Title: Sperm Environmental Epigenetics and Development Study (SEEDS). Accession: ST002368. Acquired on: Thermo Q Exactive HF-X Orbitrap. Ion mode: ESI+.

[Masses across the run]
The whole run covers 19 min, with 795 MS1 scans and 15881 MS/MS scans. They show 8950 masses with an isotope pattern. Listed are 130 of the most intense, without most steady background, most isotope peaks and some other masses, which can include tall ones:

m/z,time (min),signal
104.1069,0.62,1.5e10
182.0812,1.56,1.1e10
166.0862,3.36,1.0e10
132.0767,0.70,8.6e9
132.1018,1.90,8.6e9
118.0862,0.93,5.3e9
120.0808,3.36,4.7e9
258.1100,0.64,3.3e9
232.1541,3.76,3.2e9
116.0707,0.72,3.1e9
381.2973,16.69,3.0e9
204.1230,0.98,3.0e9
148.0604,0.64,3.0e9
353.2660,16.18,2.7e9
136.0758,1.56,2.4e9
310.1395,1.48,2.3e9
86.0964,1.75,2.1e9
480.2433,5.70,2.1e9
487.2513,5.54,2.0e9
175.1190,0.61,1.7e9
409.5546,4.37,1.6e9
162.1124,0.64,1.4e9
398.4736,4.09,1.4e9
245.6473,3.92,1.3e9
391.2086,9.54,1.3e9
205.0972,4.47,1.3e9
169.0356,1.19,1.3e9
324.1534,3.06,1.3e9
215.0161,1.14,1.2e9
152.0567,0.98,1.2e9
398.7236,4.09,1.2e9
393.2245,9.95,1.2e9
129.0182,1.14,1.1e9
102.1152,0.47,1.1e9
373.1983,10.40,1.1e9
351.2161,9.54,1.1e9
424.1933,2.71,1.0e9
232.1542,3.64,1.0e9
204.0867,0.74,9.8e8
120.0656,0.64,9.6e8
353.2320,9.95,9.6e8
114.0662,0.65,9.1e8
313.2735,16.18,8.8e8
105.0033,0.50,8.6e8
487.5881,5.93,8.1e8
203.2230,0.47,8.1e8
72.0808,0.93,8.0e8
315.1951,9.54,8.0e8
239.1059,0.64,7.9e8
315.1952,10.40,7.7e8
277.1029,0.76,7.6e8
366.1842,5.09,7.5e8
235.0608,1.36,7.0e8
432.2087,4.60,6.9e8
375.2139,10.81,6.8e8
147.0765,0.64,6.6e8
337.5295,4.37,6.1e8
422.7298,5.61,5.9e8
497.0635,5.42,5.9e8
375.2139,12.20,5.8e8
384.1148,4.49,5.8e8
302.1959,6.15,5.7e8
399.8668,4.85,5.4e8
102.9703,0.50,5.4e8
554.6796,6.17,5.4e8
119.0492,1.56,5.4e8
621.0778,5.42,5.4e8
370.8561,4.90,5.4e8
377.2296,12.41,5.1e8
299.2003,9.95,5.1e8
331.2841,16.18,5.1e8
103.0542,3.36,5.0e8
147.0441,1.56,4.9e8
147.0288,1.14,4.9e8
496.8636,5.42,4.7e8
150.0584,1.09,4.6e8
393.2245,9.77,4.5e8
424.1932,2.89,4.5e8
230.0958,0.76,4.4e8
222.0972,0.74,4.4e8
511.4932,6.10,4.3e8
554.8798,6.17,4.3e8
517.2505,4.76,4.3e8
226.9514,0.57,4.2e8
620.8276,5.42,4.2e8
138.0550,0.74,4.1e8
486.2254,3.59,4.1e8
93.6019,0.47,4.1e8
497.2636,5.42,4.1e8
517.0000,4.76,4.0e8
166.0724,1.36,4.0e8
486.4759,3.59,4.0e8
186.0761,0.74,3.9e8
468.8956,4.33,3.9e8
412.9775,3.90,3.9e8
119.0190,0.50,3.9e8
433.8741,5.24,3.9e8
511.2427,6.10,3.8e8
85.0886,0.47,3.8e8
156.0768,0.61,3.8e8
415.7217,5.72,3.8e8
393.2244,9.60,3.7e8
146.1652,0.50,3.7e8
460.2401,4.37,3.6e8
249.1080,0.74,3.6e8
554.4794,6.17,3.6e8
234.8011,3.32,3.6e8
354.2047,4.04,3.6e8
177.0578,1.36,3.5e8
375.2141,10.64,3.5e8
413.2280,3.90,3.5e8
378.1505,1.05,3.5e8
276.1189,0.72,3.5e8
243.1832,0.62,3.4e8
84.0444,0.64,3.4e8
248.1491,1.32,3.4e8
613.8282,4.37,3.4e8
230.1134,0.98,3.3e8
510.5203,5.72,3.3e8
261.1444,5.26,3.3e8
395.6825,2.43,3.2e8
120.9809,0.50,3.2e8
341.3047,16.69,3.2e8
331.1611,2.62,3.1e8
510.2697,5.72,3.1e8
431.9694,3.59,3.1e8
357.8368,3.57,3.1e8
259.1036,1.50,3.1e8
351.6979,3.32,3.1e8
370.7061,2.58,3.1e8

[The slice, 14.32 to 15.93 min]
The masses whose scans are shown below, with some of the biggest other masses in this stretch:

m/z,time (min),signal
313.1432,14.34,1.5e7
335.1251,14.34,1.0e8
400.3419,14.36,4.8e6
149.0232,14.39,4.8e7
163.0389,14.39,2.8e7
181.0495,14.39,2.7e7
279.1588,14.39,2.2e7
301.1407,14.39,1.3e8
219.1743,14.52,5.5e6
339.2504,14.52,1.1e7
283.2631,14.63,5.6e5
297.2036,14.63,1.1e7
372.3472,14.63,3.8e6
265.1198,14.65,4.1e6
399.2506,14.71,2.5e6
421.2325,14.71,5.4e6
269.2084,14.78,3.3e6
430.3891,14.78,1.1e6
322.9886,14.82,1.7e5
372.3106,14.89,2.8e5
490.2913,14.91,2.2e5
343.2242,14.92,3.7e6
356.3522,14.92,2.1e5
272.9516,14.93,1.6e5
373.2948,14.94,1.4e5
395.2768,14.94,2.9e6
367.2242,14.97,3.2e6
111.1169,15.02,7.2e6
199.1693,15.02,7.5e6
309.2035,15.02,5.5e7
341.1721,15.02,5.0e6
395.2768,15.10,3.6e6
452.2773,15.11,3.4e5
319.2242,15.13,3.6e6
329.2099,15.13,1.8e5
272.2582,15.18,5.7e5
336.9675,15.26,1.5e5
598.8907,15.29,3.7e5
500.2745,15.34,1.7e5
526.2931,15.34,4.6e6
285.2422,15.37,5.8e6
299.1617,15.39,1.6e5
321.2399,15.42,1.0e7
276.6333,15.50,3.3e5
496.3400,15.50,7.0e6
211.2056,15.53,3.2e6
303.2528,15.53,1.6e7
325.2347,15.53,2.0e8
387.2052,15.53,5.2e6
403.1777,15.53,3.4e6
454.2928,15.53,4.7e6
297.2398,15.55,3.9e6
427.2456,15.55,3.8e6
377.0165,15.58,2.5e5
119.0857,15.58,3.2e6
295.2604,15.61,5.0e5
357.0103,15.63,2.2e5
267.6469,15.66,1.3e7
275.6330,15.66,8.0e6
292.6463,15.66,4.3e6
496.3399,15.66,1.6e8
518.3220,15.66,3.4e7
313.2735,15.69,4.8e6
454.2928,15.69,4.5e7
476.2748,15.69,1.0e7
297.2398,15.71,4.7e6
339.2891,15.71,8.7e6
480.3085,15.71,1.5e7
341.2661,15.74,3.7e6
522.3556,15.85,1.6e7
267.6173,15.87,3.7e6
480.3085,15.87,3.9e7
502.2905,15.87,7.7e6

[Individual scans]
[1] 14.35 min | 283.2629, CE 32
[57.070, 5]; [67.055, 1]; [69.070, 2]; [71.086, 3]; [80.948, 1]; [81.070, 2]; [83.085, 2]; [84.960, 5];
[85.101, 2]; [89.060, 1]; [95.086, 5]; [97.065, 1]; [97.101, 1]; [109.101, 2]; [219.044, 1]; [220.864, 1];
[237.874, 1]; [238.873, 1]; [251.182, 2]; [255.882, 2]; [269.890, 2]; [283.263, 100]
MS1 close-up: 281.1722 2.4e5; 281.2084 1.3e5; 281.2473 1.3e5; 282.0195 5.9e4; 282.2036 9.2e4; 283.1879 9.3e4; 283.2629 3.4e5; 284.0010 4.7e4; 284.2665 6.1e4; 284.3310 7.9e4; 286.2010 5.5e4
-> Composition C18H35O2+; not identified further.
Assigned peaks: 283.263 precursor; 109.101 C8H13+; 97.101 C7H13+; 97.065 C6H9O+; 95.086 C7H11+; 85.101 C6H13+; 83.085 C6H11+; 81.070 C6H9+; 71.086 C5H11+; 69.070 C5H9+; 67.055 C5H7+; 57.070 C4H9+

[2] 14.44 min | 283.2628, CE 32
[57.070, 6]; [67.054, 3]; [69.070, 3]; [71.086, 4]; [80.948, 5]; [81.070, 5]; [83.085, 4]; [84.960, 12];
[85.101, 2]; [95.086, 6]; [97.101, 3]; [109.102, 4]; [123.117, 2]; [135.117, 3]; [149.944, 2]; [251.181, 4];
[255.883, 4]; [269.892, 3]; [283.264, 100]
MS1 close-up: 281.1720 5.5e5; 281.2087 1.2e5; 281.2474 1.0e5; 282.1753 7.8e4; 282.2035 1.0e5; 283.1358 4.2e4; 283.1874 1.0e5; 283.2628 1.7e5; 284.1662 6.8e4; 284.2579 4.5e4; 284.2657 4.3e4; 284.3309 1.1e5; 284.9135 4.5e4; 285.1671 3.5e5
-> Composition C18H35O2+; not identified further.
Assigned peaks: 283.264 precursor; 135.117 C10H15+; 123.117 C9H15+; 109.102 C8H13+; 97.101 C7H13+; 95.086 C7H11+; 85.101 C6H13+; 83.085 C6H11+; 81.070 C6H9+; 71.086 C5H11+; 69.070 C5H9+; 67.054 C5H7+; 57.070 C4H9+

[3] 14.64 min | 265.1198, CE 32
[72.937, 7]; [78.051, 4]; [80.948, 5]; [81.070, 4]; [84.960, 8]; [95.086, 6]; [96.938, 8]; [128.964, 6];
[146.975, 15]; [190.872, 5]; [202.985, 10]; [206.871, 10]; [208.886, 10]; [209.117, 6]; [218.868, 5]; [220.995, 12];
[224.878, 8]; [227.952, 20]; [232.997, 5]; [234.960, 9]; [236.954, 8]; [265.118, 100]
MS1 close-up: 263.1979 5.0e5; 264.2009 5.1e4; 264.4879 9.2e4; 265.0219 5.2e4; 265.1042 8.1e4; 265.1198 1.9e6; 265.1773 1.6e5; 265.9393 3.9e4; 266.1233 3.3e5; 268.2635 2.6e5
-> Low-mass fragments fit 95.086 C7H11+, 81.070 C6H9+. Formula: undetermined. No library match.

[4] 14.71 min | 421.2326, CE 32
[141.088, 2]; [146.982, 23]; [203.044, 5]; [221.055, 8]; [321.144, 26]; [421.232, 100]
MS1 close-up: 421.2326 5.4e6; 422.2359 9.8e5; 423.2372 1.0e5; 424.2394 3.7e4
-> Likely formula C18H39O7P ([M+Na]+, ion C18H39NaO7P+).
Assigned peaks: 421.232 precursor; 321.144 C12H27NaO6P+; 221.055 C6H15NaO5P+; 203.044 C6H13NaO4P+; 146.982 C2H5NaO4P+; 141.088 C6H14NaO2+
Candidates for C18H39O7P [M+Na]+, with the chance of each: Tri(butoxyethyl)phosphate, CCCCOCCOP(=O)(OCCOCCCC)OCCOCCCC: 17%; other: 83%

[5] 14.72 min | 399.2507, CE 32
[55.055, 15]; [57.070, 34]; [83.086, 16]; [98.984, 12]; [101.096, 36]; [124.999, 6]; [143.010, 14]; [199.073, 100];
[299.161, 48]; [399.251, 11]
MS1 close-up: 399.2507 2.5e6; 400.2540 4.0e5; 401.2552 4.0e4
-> Appears at about the same time as scan 4, and the two masses fit one molecule, C18H39O7P, as [M+Na]+ there and [M+H]+ here. Tri(butoxyethyl)phosphate, CCCCOCCOP(=O)(OCCOCCCC)OCCOCCCC; C18H39O7P, [M+H]+. No standard was run. Likely class: Organic phosphoric acids and derivatives.
Assigned peaks: 399.251 precursor; 299.161 C12H28O6P+; 199.073 C6H16O5P+; 143.010 C2H8O5P+; 124.999 C2H6O4P+; 101.096 C6H13O+; 98.984 H4O4P+; 83.086 C6H11+; 57.070 C4H9+; 55.055 C4H7+
Candidates for C18H39O7P [M+H]+, with the chance of each: Tri(butoxyethyl)phosphate, CCCCOCCOP(=O)(OCCOCCCC)OCCOCCCC: 97%; other: 3%

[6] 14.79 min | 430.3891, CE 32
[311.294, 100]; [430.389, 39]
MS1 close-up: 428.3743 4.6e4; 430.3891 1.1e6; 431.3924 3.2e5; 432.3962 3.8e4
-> Composition C25H52NO4+; not identified further.
Assigned peaks: 430.389 precursor; 311.294 C20H39O2+

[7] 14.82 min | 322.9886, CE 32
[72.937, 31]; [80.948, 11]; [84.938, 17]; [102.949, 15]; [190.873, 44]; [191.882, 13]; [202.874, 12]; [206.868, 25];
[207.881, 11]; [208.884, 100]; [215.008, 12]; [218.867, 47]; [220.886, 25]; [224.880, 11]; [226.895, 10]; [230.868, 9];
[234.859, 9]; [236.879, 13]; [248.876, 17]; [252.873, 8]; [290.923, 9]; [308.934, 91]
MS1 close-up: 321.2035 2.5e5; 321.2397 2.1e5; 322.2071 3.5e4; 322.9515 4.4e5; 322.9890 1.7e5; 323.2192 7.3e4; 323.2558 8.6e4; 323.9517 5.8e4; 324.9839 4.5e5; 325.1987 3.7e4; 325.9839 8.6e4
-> Likely inorganic or metal-containing ion. The spectrum may be mixed.

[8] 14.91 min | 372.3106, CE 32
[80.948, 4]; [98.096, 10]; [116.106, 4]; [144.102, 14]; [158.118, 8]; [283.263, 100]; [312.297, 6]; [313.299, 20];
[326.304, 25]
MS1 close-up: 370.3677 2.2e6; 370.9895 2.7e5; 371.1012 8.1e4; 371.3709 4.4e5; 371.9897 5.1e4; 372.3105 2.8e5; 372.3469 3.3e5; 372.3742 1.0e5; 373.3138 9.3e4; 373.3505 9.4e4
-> Composition C21H42NO4+; not identified further.
Assigned peaks: 283.263 C18H35O2+ (loss of C3H7NO2); 158.118 C8H16NO2+; 144.102 C7H14NO2+; 116.106 C6H14NO+; 98.096 C6H12N+

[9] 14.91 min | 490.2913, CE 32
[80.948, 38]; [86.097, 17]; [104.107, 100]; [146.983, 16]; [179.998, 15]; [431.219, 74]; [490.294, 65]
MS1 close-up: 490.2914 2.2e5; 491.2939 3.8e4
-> Precursor loses C3H9N to 431.219. Low-mass fragments fit 104.107 C5H14NO+, 86.097 C5H12N+. Formula: undetermined. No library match.

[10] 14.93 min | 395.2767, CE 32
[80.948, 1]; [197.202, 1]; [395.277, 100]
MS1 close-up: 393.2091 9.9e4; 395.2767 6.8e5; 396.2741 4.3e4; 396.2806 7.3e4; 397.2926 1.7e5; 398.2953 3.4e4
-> Best ion formula, uncertain: C21H40NaO5+. Another ion of the same compound would help confirm this.

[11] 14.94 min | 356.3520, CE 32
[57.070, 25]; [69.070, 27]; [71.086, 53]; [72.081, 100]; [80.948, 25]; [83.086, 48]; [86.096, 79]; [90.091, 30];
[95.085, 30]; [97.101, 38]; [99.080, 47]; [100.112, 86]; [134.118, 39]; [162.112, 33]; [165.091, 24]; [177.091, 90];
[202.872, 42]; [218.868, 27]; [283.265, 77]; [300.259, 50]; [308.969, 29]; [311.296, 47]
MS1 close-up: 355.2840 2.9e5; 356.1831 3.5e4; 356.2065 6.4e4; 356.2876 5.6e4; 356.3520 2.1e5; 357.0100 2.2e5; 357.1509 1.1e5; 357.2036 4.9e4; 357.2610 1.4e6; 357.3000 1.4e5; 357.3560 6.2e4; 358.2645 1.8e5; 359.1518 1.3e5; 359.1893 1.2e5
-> Composition C22H46NO2+; not identified further.
Assigned peaks: 134.118 C6H16NO2+; 100.112 C6H14N+; 99.080 C6H11O+; 97.101 C7H13+; 95.085 C7H11+; 90.091 C4H12NO+; 86.096 C5H12N+; 83.086 C6H11+; 72.081 C4H10N+; 71.086 C5H11+; 69.070 C5H9+; 57.070 C4H9+

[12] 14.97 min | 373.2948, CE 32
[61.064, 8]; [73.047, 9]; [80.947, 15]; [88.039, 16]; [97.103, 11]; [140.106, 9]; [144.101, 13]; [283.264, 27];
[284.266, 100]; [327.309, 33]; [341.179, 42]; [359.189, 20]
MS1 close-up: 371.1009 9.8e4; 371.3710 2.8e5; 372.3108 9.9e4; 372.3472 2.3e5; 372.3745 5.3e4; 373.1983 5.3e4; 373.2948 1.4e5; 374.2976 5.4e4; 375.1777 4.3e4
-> Best ion formula, uncertain: C21H41O5+. A better scan would help confirm this. Much of the strong signal is not assigned to this ion.

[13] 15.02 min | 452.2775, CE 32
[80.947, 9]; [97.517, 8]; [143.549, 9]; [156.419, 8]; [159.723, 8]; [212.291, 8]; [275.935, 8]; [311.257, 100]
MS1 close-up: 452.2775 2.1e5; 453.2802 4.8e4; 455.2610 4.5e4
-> Best ion formula, uncertain: C21H43NO7P+.
Assigned peaks: 311.257 C19H35O3+

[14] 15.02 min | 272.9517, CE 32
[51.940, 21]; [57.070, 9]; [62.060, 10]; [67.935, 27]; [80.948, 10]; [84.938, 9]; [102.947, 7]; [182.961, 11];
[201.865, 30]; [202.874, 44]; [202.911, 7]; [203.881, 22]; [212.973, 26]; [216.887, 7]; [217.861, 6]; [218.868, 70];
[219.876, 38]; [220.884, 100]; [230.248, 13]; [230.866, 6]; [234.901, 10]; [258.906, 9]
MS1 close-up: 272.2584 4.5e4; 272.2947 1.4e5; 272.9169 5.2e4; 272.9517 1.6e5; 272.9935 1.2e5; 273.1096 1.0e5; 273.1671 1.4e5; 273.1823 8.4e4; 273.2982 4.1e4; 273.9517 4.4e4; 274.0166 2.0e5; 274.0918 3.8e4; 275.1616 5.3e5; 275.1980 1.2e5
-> Likely inorganic or metal-containing ion. The spectrum may be mixed.

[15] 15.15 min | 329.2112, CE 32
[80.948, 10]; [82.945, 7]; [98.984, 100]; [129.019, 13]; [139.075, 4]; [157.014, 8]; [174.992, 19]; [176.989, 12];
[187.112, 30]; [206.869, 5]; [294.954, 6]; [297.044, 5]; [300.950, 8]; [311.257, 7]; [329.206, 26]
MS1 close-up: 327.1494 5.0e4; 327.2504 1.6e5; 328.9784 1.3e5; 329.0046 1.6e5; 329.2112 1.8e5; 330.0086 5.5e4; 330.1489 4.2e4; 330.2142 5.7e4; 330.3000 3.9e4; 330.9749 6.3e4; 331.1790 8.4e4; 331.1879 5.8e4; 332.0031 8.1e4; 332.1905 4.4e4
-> Best ion formula, uncertain: C21H29O3+. A better scan would help confirm this. Much of the strong signal is not assigned to this ion. The spectrum may be mixed.

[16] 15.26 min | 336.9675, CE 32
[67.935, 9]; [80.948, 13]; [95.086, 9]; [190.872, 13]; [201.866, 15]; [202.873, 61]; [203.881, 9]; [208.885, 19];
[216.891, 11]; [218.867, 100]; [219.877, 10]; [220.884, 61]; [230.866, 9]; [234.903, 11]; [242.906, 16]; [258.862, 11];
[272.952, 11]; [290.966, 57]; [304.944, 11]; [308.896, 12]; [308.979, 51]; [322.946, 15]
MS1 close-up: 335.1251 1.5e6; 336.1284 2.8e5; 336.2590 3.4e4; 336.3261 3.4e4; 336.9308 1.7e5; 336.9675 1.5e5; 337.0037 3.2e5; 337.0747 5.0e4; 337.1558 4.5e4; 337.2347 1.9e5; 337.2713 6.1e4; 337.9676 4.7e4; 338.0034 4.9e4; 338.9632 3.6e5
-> Likely inorganic or metal-containing ion. The spectrum may be mixed.

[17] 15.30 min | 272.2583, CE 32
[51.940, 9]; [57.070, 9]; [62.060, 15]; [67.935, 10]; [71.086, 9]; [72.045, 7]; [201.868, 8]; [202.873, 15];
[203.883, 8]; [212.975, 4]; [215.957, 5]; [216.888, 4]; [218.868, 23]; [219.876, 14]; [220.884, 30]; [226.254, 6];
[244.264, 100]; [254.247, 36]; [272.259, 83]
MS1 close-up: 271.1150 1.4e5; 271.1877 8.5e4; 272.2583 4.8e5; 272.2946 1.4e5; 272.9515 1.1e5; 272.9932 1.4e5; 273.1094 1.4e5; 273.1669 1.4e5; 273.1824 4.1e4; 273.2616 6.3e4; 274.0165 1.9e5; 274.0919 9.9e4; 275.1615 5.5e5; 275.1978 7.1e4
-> Composition C16H34NO2+; not identified further.

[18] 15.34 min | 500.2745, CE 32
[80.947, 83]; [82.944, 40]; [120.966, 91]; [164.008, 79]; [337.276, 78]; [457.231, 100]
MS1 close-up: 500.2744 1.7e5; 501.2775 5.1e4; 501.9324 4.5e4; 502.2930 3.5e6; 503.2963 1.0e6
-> Composition C23H44NNaO7P+; not identified further. A better scan would help confirm this.

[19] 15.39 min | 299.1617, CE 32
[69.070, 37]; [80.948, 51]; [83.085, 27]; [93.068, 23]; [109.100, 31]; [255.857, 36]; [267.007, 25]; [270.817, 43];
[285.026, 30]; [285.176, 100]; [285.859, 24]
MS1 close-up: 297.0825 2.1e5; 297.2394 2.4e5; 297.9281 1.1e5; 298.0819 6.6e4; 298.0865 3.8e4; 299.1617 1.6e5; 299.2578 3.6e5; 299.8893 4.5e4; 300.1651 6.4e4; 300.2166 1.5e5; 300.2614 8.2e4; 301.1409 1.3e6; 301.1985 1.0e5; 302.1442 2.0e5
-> Best ion formula, uncertain: C17H24NaO3+. Another ion of the same compound would help confirm this. The spectrum may be mixed.

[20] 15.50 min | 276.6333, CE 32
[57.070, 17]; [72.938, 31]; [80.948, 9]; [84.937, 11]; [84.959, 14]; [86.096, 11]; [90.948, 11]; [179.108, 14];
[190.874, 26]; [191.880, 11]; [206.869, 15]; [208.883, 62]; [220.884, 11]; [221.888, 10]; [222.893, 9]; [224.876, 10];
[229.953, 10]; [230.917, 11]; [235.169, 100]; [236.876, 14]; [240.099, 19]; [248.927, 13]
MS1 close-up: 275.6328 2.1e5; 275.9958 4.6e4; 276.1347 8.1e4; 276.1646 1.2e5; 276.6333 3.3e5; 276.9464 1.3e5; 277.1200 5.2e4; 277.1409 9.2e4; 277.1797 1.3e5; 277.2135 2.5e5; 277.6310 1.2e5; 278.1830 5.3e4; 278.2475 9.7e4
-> Likely inorganic or metal-containing ion. The spectrum may be mixed.

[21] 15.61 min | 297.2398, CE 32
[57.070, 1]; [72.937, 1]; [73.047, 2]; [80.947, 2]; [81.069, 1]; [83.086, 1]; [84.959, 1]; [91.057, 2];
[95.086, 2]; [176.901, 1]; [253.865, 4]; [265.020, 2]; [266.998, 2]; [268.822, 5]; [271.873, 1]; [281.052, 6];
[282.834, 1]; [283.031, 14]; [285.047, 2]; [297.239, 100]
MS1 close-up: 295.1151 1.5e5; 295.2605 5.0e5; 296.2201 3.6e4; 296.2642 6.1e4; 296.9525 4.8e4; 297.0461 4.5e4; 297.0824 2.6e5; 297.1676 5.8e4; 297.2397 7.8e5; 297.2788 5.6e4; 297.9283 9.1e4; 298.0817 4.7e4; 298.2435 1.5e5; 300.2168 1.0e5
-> Likely siloxane background ion. A better scan would help confirm this.

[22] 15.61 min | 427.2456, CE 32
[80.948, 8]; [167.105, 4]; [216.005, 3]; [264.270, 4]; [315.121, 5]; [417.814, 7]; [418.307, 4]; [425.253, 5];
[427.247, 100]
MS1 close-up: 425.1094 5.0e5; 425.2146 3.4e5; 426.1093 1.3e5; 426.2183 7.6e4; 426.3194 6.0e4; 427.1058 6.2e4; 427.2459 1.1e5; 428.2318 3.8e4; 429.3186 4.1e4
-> Best ion formula, uncertain: C24H36NaO5+. A better scan would help confirm this.

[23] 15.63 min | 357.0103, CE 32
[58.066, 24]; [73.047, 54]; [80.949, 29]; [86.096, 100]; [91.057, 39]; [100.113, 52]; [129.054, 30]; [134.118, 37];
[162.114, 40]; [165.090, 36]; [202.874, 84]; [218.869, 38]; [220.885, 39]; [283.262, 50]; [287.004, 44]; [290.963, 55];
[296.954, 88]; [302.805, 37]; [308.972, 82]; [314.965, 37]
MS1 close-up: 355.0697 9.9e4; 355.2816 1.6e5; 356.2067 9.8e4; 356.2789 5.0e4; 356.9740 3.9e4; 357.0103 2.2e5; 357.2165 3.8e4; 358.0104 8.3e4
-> Likely inorganic or metal-containing ion.

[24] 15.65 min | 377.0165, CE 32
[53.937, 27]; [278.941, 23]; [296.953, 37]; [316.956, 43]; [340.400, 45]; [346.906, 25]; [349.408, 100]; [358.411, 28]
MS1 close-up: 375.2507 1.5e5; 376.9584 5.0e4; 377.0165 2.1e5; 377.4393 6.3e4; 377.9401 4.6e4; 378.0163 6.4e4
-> Likely inorganic or metal-containing ion. A better scan would help confirm this.

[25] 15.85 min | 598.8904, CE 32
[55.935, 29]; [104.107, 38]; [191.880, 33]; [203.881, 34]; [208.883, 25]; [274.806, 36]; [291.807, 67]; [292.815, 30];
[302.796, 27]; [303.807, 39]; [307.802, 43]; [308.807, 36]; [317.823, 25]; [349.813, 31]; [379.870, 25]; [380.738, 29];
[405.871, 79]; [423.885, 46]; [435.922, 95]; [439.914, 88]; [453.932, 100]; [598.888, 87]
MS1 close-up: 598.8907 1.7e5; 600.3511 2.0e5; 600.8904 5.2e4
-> Likely inorganic or metal-containing ion.

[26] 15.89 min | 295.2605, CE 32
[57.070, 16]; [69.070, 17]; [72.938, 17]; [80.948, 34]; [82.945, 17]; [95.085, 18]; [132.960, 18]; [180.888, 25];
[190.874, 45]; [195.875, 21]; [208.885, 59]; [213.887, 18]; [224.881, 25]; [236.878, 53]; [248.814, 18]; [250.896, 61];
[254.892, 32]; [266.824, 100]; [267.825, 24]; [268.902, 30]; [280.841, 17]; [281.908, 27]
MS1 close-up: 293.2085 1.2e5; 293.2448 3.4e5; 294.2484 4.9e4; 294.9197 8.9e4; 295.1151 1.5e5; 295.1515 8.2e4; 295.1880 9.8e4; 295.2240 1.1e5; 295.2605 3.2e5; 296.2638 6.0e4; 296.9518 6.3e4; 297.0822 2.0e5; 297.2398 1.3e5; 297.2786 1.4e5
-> Likely inorganic or metal-containing ion. The spectrum may be mixed.

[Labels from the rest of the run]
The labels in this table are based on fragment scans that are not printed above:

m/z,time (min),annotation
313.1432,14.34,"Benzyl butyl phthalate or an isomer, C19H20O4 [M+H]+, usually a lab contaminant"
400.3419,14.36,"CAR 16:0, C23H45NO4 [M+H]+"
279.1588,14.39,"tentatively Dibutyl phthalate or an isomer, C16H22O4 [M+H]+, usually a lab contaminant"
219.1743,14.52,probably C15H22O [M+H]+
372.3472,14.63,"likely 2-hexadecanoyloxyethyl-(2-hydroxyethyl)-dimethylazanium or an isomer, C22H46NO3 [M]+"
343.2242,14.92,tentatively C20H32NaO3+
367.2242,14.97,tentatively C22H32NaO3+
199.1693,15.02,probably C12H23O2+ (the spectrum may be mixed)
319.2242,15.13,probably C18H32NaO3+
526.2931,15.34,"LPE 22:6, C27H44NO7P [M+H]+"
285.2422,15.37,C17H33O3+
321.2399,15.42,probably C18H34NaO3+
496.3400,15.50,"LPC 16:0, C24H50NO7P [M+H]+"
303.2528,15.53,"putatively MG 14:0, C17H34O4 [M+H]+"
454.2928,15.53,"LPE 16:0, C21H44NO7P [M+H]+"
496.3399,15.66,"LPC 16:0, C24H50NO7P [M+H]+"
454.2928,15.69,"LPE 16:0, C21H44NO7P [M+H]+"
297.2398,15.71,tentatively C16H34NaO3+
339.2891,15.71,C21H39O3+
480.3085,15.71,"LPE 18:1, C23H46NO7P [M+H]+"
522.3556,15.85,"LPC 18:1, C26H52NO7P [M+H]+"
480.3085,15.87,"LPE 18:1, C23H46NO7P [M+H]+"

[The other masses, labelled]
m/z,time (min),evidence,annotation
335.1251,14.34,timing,"probably [M+Na]+ of the molecule that gives 313.1432 (Benzyl butyl phthalate or an isomer), usually a lab contaminant"
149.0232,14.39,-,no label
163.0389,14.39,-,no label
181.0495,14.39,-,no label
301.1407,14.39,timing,"probably [M+Na]+ of the molecule that gives 279.1588 (tentatively Dibutyl phthalate or an isomer), usually a lab contaminant"
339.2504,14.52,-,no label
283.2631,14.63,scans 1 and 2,C18H35O2+
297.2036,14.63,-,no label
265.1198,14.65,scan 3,no label
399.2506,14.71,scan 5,"Tri(butoxyethyl)phosphate, C18H39O7P [M+H]+, usually a lab contaminant"
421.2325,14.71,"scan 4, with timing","probably [M+Na]+ of the molecule that gives 399.2506 (Tri(butoxyethyl)phosphate), usually a lab contaminant"
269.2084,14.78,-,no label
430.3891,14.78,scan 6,C25H52NO4+
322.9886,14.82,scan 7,probably an inorganic or metal-containing ion
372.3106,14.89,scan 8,C21H42NO4+
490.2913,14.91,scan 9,no label
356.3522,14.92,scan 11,C22H46NO2+
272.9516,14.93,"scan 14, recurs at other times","probably an inorganic or metal-containing ion (perhaps background, or a peak's tail)"
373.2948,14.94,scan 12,tentatively C21H41O5+ (the spectrum may be mixed)
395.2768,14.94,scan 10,tentatively C21H40NaO5+
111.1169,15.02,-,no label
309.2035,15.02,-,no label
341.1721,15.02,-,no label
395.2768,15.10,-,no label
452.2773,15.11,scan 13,tentatively C21H43NO7P+
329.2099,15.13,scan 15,tentatively C21H29O3+ (the spectrum may be mixed)
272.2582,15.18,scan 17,probably C16H34NO2+
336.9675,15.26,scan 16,probably an inorganic or metal-containing ion
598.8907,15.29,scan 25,probably an inorganic or metal-containing ion
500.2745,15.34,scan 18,probably C23H44NNaO7P+
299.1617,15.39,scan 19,tentatively C17H24NaO3+ (the spectrum may be mixed)
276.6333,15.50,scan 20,probably an inorganic or metal-containing ion
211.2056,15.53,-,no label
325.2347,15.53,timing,probably [M+Na]+ of the molecule that gives 303.2528 (putatively MG 14:0)
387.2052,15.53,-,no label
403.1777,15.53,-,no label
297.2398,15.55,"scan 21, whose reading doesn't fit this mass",no label
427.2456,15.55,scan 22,tentatively C24H36NaO5+
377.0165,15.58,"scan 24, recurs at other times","probably an inorganic or metal-containing ion (perhaps background, or a peak's tail)"
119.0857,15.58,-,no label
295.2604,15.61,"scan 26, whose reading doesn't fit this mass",no label
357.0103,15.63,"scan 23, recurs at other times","probably an inorganic or metal-containing ion (perhaps background, or a peak's tail)"
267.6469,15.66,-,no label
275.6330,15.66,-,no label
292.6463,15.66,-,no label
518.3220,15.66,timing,probably [M+Na]+ of the molecule that gives 496.3399 (LPC 16:0)
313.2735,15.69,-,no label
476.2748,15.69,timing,probably [M+Na]+ of the molecule that gives 454.2928 (LPE 16:0)
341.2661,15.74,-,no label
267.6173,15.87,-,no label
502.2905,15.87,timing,probably [M+Na]+ of the molecule that gives 480.3085 (LPE 18:1)

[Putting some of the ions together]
- At 14.34 min, 2 masses probably come from one molecule, Benzyl butyl phthalate or an isomer (C19H20O4), usually a lab contaminant: 313.1432 [M+H]+ and 335.1251 [M+Na]+.
- At 14.39 min, 2 masses probably come from one molecule, tentatively Dibutyl phthalate or an isomer (C16H22O4), usually a lab contaminant: 279.1588 [M+H]+ and 301.1407 [M+Na]+.
- At 14.71 min, 2 masses probably come from one molecule, Tri(butoxyethyl)phosphate (C18H39O7P), usually a lab contaminant: 399.2506 [M+H]+ and 421.2325 [M+Na]+.
- At 15.53 min, 2 masses probably come from one molecule, putatively MG 14:0 (C17H34O4): 303.2528 [M+H]+ and 325.2347 [M+Na]+.
- At 15.66 min, 2 masses probably come from one molecule, LPC 16:0 (C24H50NO7P): 496.3399 [M+H]+ and 518.3220 [M+Na]+.
- At 15.69 min, 2 masses probably come from one molecule, LPE 16:0 (C21H44NO7P): 454.2928 [M+H]+ and 476.2748 [M+Na]+.
- At 15.87 min, 2 masses probably come from one molecule, LPE 18:1 (C23H46NO7P): 480.3085 [M+H]+ and 502.2905 [M+Na]+.